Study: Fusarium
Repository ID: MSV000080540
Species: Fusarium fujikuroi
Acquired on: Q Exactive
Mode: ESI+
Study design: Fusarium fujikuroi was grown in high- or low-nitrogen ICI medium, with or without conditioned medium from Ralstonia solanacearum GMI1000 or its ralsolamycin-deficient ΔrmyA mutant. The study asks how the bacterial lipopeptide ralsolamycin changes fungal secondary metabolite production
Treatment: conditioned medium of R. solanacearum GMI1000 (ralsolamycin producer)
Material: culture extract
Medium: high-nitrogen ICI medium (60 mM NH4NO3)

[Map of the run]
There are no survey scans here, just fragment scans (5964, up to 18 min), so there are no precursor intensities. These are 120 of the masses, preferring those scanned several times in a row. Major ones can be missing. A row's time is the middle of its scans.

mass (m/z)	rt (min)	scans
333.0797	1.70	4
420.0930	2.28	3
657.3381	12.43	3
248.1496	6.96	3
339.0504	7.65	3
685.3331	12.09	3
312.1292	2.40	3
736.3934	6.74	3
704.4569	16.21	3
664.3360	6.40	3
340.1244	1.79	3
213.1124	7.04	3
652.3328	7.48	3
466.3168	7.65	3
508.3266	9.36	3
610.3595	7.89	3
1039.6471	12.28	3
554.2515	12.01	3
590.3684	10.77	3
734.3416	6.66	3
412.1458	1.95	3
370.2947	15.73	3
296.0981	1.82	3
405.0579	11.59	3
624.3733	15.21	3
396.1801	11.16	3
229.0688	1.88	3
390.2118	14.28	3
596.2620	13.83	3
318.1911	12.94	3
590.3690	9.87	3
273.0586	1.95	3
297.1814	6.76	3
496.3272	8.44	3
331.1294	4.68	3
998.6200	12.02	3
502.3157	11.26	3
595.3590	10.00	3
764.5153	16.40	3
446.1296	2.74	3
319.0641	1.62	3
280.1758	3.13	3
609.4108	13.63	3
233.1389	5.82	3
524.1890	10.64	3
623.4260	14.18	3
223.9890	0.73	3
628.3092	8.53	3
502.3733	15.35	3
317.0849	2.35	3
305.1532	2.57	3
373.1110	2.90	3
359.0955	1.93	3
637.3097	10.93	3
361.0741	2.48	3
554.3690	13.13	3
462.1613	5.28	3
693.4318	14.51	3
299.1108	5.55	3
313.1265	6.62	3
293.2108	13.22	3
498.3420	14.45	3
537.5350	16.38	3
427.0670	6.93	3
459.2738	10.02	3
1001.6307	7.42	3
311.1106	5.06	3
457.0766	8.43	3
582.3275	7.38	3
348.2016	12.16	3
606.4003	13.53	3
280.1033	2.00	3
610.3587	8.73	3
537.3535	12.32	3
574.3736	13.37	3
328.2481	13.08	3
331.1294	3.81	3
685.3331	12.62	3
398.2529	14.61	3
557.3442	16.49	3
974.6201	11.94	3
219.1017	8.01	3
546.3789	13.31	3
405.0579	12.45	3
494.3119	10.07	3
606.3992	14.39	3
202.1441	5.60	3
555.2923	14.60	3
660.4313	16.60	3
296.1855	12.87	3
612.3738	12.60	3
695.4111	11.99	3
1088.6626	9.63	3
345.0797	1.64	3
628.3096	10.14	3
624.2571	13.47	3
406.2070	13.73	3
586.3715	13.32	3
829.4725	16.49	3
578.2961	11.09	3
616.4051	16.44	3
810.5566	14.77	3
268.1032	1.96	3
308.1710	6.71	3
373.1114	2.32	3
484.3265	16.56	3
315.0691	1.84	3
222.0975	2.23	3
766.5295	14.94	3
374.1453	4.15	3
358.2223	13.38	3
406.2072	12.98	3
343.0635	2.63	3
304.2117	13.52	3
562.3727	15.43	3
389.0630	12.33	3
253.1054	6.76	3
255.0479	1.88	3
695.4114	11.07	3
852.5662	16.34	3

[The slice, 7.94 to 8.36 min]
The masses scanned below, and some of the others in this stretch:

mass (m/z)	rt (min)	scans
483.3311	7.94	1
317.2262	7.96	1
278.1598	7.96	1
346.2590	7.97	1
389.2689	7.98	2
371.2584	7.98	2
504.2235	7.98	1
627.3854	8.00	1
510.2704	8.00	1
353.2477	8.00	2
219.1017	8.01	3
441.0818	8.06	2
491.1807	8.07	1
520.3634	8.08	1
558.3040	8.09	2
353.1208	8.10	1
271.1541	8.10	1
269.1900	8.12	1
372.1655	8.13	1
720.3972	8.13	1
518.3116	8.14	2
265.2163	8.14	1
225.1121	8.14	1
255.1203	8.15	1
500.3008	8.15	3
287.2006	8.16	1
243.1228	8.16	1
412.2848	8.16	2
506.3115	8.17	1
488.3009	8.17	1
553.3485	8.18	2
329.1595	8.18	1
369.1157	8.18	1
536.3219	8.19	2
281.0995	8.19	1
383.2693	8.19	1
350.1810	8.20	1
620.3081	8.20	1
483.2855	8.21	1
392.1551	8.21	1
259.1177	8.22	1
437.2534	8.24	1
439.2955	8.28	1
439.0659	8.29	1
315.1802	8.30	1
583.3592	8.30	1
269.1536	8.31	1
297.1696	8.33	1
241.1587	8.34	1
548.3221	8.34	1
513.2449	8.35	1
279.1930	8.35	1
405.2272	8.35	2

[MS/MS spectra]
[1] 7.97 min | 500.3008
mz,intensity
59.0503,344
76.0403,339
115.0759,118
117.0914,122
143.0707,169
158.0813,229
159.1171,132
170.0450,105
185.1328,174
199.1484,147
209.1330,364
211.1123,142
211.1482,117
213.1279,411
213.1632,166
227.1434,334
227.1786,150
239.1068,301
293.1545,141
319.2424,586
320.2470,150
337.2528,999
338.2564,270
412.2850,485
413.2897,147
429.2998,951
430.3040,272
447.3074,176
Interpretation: Small ions: 159.1171 C12H15+, 117.0914 C6H13O2+, 115.0759 C6H11O2+, 76.0403 C2H6NO2+.

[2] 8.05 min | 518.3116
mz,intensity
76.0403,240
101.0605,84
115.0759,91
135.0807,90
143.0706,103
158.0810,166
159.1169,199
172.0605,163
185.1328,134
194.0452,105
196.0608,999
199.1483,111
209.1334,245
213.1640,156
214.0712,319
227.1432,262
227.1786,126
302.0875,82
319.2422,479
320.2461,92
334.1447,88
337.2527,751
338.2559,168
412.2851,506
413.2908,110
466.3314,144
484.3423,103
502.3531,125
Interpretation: Best ion formula, uncertain: C29H44NO7+. Estimated probability 0.56.
Peak formulas, by exact mass: 412.2851 C26H38NO3+ (C3H6O4 lost); 337.2527 C24H33O+ (C5H11NO6 lost); 319.2422 C24H31+ (C5H13NO7 lost); 227.1432 C16H19O+; 214.0712 C9H12NO5+; 213.1640 C16H21+; 209.1334 C16H17+; 199.1483 C15H19+; 196.0608 C9H10NO4+; 194.0452 C9H8NO4+; 185.1328 C14H17+; 172.0605 C7H10NO4+; 159.1169 C12H15+; 158.0810 C7H12NO3+; 135.0807 C9H11O+; 115.0759 C6H11O2+; 101.0605 C5H9O2+; 76.0403 C2H6NO2+

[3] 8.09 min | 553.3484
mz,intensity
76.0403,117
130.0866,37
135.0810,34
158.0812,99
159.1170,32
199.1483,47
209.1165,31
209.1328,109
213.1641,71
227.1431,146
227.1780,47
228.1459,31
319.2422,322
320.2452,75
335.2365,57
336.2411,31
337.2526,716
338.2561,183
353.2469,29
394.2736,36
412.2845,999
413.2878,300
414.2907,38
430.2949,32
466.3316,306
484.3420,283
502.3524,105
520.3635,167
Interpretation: Best ion formula, uncertain: C29H49N2O8+. Estimated probability 0.56.
Peak formulas, by exact mass: 484.3420 C27H48O7+•; 466.3316 C27H46O6+•; 412.2845 C26H38NO3+; 227.1431 C16H19O+; 213.1641 C16H21+; 209.1328 C16H17+; 199.1483 C15H19+; 158.0812 C7H12NO3+; 76.0403 C2H6NO2+

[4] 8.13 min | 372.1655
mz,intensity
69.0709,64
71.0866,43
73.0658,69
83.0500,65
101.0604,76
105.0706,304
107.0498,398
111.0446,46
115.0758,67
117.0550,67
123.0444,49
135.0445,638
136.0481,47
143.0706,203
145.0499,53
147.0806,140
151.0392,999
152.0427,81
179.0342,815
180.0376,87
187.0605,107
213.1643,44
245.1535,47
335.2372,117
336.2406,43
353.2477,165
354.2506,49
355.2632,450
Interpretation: Tentative formulas, best first: C17H26NO8+ 0.70. The first would be C17H22O8 as [M+NH4]+. Under C17H26NO8+: fragments: 245.1535 C16H21O2+, 213.1643 C16H21+, 187.0605 C8H11O5+, 179.0342 C9H7O4+, 151.0392 C8H7O3+, 147.0806 C10H11O+, 145.0499 C6H9O4+, 135.0445 C8H7O2+, 123.0444 C7H7O2+, 117.0550 C5H9O3+, 115.0758 C6H11O2+, 111.0446 C6H7O2+, 107.0498 C7H7O+, 105.0706 C8H9+, 101.0604 C5H9O2+, 83.0500 C5H7O+, 73.0658 C4H9O+, 71.0866 C5H11+, 69.0709 C5H9+.

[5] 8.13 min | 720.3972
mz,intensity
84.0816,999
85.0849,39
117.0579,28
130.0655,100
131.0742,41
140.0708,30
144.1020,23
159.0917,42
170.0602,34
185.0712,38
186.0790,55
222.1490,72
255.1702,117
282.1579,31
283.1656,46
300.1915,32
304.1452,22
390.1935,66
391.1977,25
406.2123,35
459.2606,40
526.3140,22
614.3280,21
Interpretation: Small ions: 130.0655 C9H8N+, 84.0816 C5H10N+.

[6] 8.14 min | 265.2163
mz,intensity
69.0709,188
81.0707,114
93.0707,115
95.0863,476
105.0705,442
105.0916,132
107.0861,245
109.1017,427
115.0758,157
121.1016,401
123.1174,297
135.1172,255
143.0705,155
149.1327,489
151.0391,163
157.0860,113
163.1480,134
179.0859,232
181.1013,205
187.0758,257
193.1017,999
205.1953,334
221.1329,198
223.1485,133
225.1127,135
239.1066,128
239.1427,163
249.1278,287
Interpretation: Ion formula C17H29O2+; adduct and structure open. Estimated probability 0.98.
Possible structures for C17H28O2 [M+H]+ (probability): 3,7,11-Trimethyl-2,6,10-dodecatrienyl acetate, CC(=O)OCC=C(C)CCC=C(C)CCC=C(C)C (0.24); Cedryl acetate, CC(=O)OC1(C)CCC23CC1C(C)(C)C2CCC3C (0.17); (3,5,10,10-tetramethylspiro[5.5]undec-2-en-11-yl) acetate, CC(=O)OC1C(C)(C)CCCC12CC=C(C)CC2C (0.14); none of these (0.45)
Peak formulas, by exact mass: 205.1953 C15H25+ (C2H4O2 lost); 163.1480 C12H19+ (C5H10O2 lost); 149.1327 C11H17+ (C6H12O2 lost); 135.1172 C10H15+ (C7H14O2 lost); 123.1174 C9H15+ (C8H14O2 lost); 121.1016 C9H13+ (C8H16O2 lost); 115.0758 C6H11O2+ (C11H18 lost); 109.1017 C8H13+ (C9H16O2 lost); 107.0861 C8H11+ (C9H18O2 lost); 105.0916 C5H13O2+ (C12H16 lost); 105.0705 C8H9+ (C9H20O2 lost); 95.0863 C7H11+ (C10H18O2 lost); 93.0707 C7H9+ (C10H20O2 lost); 81.0707 C6H9+ (C11H20O2 lost); 69.0709 C5H9+ (C12H20O2 lost)

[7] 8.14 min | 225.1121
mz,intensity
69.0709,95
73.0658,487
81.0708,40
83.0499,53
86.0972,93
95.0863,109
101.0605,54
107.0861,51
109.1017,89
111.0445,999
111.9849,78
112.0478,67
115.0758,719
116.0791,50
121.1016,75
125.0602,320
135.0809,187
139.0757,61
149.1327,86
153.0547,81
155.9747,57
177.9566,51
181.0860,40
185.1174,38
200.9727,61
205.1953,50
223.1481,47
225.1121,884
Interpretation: Likely formula C12H16O4 ([M+H]+, ion C12H17O4+). Estimated probability 0.87.
Peak formulas, by exact mass: 225.1121 precursor; 181.0860 C10H13O3+ (C2H4O lost); 153.0547 C8H9O3+ (C4H8O lost); 139.0757 C8H11O2+ (C4H6O2 lost); 135.0809 C9H11O+ (C3H6O3 lost); 125.0602 C7H9O2+ (C5H8O2 lost); 121.1016 C9H13+ (C3H4O4 lost); 115.0758 C6H11O2+ (C6H6O2 lost); 111.0445 C6H7O2+ (C6H10O2 lost); 109.1017 C8H13+ (C4H4O4 lost); 107.0861 C8H11+ (C4H6O4 lost); 101.0605 C5H9O2+ (C7H8O2 lost); 95.0863 C7H11+ (C5H6O4 lost); 83.0499 C5H7O+ (C7H10O3 lost); 73.0658 C4H9O+ (C8H8O3 lost); 69.0709 C5H9+ (C7H8O4 lost)

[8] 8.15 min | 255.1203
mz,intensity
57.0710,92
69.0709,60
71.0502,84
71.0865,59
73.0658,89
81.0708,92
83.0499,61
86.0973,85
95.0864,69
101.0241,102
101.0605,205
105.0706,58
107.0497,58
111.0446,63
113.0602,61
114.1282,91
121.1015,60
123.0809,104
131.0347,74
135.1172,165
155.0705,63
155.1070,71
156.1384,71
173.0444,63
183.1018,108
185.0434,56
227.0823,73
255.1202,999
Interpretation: Small ions: 155.1070 C9H15O2+, 113.0602 C6H9O2+, 105.0706 C8H9+, 101.0605 C5H9O2+, 101.0241 C4H5O3+, 95.0864 C7H11+, 83.0499 C5H7O+, 81.0708 C6H9+.

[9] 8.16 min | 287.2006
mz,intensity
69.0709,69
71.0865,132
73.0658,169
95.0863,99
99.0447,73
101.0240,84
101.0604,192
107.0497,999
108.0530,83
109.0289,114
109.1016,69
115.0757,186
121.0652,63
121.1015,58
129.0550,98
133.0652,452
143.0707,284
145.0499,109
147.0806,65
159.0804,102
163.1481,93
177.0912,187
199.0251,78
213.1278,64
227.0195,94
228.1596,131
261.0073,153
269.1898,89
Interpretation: Ion formula C19H27O2+; adduct and structure open. Estimated probability 1.00.
Peak formulas, by exact mass: 269.1898 C19H25O+ (H2O lost); 213.1278 C15H17O+ (C4H10O lost); 177.0912 C11H13O2+ (C8H14 lost); 163.1481 C12H19+ (C7H8O2 lost); 159.0804 C11H11O+ (C8H16O lost); 147.0806 C10H11O+ (C9H16O lost); 133.0652 C9H9O+ (C10H18O lost); 121.1015 C9H13+ (C10H14O2 lost); 121.0652 C8H9O+ (C11H18O lost); 115.0757 C6H11O2+ (C13H16 lost); 109.1016 C8H13+ (C11H14O2 lost); 109.0289 C6H5O2+ (C13H22 lost); 107.0497 C7H7O+ (C12H20O lost); 101.0604 C5H9O2+ (C14H18 lost); 99.0447 C5H7O2+ (C14H20 lost); 95.0863 C7H11+ (C12H16O2 lost); 73.0658 C4H9O+; 71.0865 C5H11+; 69.0709 C5H9+

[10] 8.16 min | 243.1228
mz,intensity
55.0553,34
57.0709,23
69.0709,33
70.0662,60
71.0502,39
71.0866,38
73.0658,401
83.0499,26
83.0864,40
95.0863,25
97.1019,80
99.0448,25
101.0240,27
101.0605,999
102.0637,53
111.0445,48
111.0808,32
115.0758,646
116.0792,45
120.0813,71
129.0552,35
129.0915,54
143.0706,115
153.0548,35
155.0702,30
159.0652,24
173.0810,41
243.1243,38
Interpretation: Ion formula C12H19O5+; adduct and structure open. This ion alone may not settle the call. Estimated probability 0.92.
Peak formulas, by exact mass: 243.1243 precursor; 173.0810 C8H13O4+ (C4H6O lost); 129.0915 C7H13O2+ (C5H6O3 lost); 115.0758 C6H11O2+ (C6H8O3 lost); 111.0445 C6H7O2+ (C6H12O3 lost); 101.0605 C5H9O2+ (C7H10O3 lost); 97.1019 C7H13+ (C5H6O5 lost); 73.0658 C4H9O+ (C8H10O4 lost)

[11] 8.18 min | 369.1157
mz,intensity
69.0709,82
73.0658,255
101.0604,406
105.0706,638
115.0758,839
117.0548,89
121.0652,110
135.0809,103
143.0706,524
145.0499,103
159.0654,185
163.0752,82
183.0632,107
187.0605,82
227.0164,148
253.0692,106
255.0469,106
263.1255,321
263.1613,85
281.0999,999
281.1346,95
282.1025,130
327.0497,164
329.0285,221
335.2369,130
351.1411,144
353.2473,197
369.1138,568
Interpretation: Small ions: 135.0809 C9H11O+, 121.0652 C8H9O+, 117.0548 C5H9O3+, 115.0758 C6H11O2+, 105.0706 C8H9+, 101.0604 C5H9O2+. Tentative formulas, best first: C15H22NaO9+ 0.25.

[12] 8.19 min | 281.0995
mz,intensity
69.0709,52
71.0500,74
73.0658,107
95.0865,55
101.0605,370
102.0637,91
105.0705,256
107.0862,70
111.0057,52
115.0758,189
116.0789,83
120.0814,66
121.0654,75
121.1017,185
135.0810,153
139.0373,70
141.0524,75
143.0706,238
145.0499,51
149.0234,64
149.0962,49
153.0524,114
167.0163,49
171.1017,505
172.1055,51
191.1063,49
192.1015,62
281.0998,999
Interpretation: Small ions: 135.0810 C9H11O+, 121.1017 C9H13+, 121.0654 C8H9O+, 120.0814 C8H10N+, 115.0758 C6H11O2+, 107.0862 C8H11+, 105.0705 C8H9+, 101.0605 C5H9O2+, 95.0865 C7H11+, 71.0500 C4H7O+. Tentative formulas, best first: C12H18NaO6+ 0.11.

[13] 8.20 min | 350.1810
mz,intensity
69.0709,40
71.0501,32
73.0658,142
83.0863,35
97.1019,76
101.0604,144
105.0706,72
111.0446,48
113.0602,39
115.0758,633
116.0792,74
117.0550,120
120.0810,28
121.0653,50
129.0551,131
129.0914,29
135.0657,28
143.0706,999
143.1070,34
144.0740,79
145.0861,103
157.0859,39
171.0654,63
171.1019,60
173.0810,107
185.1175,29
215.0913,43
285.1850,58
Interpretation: Likely formula C15H24O8 ([M+NH4]+, ion C15H28NO8+). Estimated probability 0.86.
Peak formulas, by exact mass: 215.0913 C10H15O5+ (C5H13NO3 lost); 173.0810 C8H13O4+ (C7H15NO4 lost); 171.1019 C9H15O3+ (C6H13NO5 lost); 171.0654 C8H11O4+ (C7H17NO4 lost); 145.0861 C7H13O3+; 129.0551 C6H9O3+; 121.0653 C8H9O+; 117.0550 C5H9O3+; 115.0758 C6H11O2+; 111.0446 C6H7O2+; 105.0706 C8H9+; 101.0604 C5H9O2+; 97.1019 C7H13+; 73.0658 C4H9O+

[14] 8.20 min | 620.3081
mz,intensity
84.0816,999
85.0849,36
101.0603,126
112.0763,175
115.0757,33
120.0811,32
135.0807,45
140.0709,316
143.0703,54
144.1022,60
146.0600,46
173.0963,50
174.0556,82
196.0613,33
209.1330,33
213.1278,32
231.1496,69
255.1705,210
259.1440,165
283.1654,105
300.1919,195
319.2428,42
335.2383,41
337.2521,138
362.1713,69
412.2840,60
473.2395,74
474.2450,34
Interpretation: Small ions: 144.1022 C7H14NO2+, 140.0709 C7H10NO2+, 112.0763 C6H10NO+, 101.0603 C5H9O2+, 84.0816 C5H10N+.

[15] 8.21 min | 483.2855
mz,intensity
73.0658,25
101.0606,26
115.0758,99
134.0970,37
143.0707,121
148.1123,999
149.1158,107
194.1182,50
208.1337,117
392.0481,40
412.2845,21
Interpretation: Small ions: 148.1123 C10H14N+, 115.0758 C6H11O2+.

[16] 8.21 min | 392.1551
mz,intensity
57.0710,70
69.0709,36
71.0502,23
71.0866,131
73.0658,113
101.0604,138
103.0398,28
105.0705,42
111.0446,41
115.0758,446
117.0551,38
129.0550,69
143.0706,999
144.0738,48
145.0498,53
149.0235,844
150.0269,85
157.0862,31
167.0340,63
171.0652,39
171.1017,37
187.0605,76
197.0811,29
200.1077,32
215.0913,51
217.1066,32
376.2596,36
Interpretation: Tentative formulas, best first: C16H26NO10+ 0.84. The first would be C16H22O10 as [M+NH4]+. Under C16H26NO10+: fragment formulas: 215.0913 C10H15O5+, 187.0605 C8H11O5+, 167.0340 C8H7O4+, 149.0235 C8H5O3+, 145.0498 C6H9O4+, 129.0550 C6H9O3+, 115.0758 C6H11O2+, 111.0446 C6H7O2+, 105.0705 C8H9+, 101.0604 C5H9O2+, 73.0658 C4H9O+, 71.0866 C5H11+, 57.0710 C4H9+.

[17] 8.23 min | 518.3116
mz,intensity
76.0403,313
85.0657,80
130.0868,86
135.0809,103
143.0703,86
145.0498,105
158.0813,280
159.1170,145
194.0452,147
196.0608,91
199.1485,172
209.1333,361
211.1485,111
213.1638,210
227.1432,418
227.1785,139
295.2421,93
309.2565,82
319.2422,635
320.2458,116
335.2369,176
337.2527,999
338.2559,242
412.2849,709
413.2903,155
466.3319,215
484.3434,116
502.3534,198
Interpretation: Tentative formulas, best first: C29H44NO7+ 0.52. Under C29H44NO7+: fragments: 412.2849 C26H38NO3+, 337.2527 C24H33O+, 335.2369 C24H31O+, 319.2422 C24H31+, 295.2421 C22H31+, 227.1432 C16H19O+, 213.1638 C16H21+, 211.1485 C16H19+, 209.1333 C16H17+, 199.1485 C15H19+, 196.0608 C9H10NO4+, 194.0452 C9H8NO4+, 159.1170 C12H15+, 158.0813 C7H12NO3+, 145.0498 C6H9O4+, 135.0809 C9H11O+, 85.0657 C5H9O+.

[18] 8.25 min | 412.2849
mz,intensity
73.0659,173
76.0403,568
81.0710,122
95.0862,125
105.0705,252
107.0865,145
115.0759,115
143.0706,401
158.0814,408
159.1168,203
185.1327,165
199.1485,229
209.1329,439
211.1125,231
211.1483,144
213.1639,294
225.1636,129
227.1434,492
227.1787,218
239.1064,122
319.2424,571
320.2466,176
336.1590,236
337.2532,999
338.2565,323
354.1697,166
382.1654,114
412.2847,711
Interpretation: Ion formula C26H38NO3+; adduct and structure open. Estimated probability 0.99. Class: Steroids and steroid derivatives. May be an in-source fragment.
Peak formulas, by exact mass: 412.2847 precursor; 337.2532 C24H33O+ (C2H5NO2 lost); 319.2424 C24H31+ (C2H7NO3 lost); 227.1434 C16H19O+ (C10H19NO2 lost); 225.1636 C17H21+ (C9H17NO3 lost); 213.1639 C16H21+ (C10H17NO3 lost); 211.1483 C16H19+; 211.1125 C15H15O+; 209.1329 C16H17+; 199.1485 C15H19+; 185.1327 C14H17+; 159.1168 C12H15+; 158.0814 C7H12NO3+; 115.0759 C6H11O2+; 107.0865 C8H11+; 105.0705 C8H9+; 95.0862 C7H11+; 81.0710 C6H9+; 76.0403 C2H6NO2+; 73.0659 C4H9O+

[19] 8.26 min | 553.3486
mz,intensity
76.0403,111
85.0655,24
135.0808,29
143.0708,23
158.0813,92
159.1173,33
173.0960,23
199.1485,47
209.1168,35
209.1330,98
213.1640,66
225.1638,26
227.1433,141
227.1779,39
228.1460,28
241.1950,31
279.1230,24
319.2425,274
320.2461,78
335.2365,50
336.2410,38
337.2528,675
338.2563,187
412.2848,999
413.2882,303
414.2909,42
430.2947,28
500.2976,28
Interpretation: Best ion formula, uncertain: C29H49N2O8+.

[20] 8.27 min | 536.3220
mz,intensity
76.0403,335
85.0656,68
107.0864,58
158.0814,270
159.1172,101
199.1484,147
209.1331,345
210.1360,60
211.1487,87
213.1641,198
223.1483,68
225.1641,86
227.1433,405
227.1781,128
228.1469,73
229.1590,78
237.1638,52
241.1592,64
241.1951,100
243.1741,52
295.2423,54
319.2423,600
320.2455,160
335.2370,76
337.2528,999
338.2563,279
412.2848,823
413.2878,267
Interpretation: Small ions: 159.1172 C12H15+, 107.0864 C8H11+, 85.0656 C5H9O+.

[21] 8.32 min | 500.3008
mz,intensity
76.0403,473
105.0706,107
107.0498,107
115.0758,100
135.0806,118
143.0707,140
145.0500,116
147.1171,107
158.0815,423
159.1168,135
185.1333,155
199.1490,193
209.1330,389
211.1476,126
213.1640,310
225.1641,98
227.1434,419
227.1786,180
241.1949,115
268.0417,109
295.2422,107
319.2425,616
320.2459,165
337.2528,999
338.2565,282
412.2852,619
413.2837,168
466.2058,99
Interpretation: Small ions: 159.1168 C12H15+, 158.0815 C7H12NO3+, 147.1171 C11H15+, 115.0758 C6H11O2+, 107.0498 C7H7O+, 105.0706 C8H9+.

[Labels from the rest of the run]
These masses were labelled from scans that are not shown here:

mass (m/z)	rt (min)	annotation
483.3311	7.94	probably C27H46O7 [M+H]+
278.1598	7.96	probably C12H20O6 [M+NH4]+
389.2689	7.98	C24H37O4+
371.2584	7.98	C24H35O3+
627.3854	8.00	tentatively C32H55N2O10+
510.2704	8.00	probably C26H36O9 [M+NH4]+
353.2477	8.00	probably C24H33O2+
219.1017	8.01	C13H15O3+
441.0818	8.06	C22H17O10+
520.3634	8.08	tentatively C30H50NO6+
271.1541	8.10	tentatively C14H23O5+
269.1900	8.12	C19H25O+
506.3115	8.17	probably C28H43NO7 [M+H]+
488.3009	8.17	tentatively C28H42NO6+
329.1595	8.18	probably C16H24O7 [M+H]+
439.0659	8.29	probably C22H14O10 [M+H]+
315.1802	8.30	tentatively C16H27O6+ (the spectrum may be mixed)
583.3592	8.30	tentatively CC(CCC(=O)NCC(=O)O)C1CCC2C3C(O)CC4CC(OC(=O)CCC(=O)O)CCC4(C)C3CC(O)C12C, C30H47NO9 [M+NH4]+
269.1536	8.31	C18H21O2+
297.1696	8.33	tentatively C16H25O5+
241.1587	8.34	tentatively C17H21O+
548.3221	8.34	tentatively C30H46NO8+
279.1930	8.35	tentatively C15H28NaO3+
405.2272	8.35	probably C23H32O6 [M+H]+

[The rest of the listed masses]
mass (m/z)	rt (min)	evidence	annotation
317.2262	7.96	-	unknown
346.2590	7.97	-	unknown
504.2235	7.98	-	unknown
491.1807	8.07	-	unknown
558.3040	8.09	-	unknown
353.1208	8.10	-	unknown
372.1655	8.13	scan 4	unknown
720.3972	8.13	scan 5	unknown
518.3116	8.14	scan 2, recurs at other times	tentatively C29H44NO7+ (perhaps background, or a peak's tail)
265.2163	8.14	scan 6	C17H29O2+
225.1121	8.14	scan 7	probably C12H16O4 [M+H]+
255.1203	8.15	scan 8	unknown
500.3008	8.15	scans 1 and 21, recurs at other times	unknown (perhaps background, or a peak's tail)
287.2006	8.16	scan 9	C19H27O2+
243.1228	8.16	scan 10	probably C12H19O5+
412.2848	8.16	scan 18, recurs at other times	C26H38NO3+ (perhaps background, or a peak's tail)
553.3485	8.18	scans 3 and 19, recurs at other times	tentatively C29H49N2O8+ (perhaps background, or a peak's tail)
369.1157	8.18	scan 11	unknown
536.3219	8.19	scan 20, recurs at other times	unknown (perhaps background, or a peak's tail)
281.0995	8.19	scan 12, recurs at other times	unknown (perhaps background, or a peak's tail)
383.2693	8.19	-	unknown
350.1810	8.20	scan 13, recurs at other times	probably C15H24O8 [M+NH4]+ (perhaps background, or a peak's tail)
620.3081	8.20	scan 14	unknown
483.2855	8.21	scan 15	unknown
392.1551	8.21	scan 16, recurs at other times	unknown (perhaps background, or a peak's tail)
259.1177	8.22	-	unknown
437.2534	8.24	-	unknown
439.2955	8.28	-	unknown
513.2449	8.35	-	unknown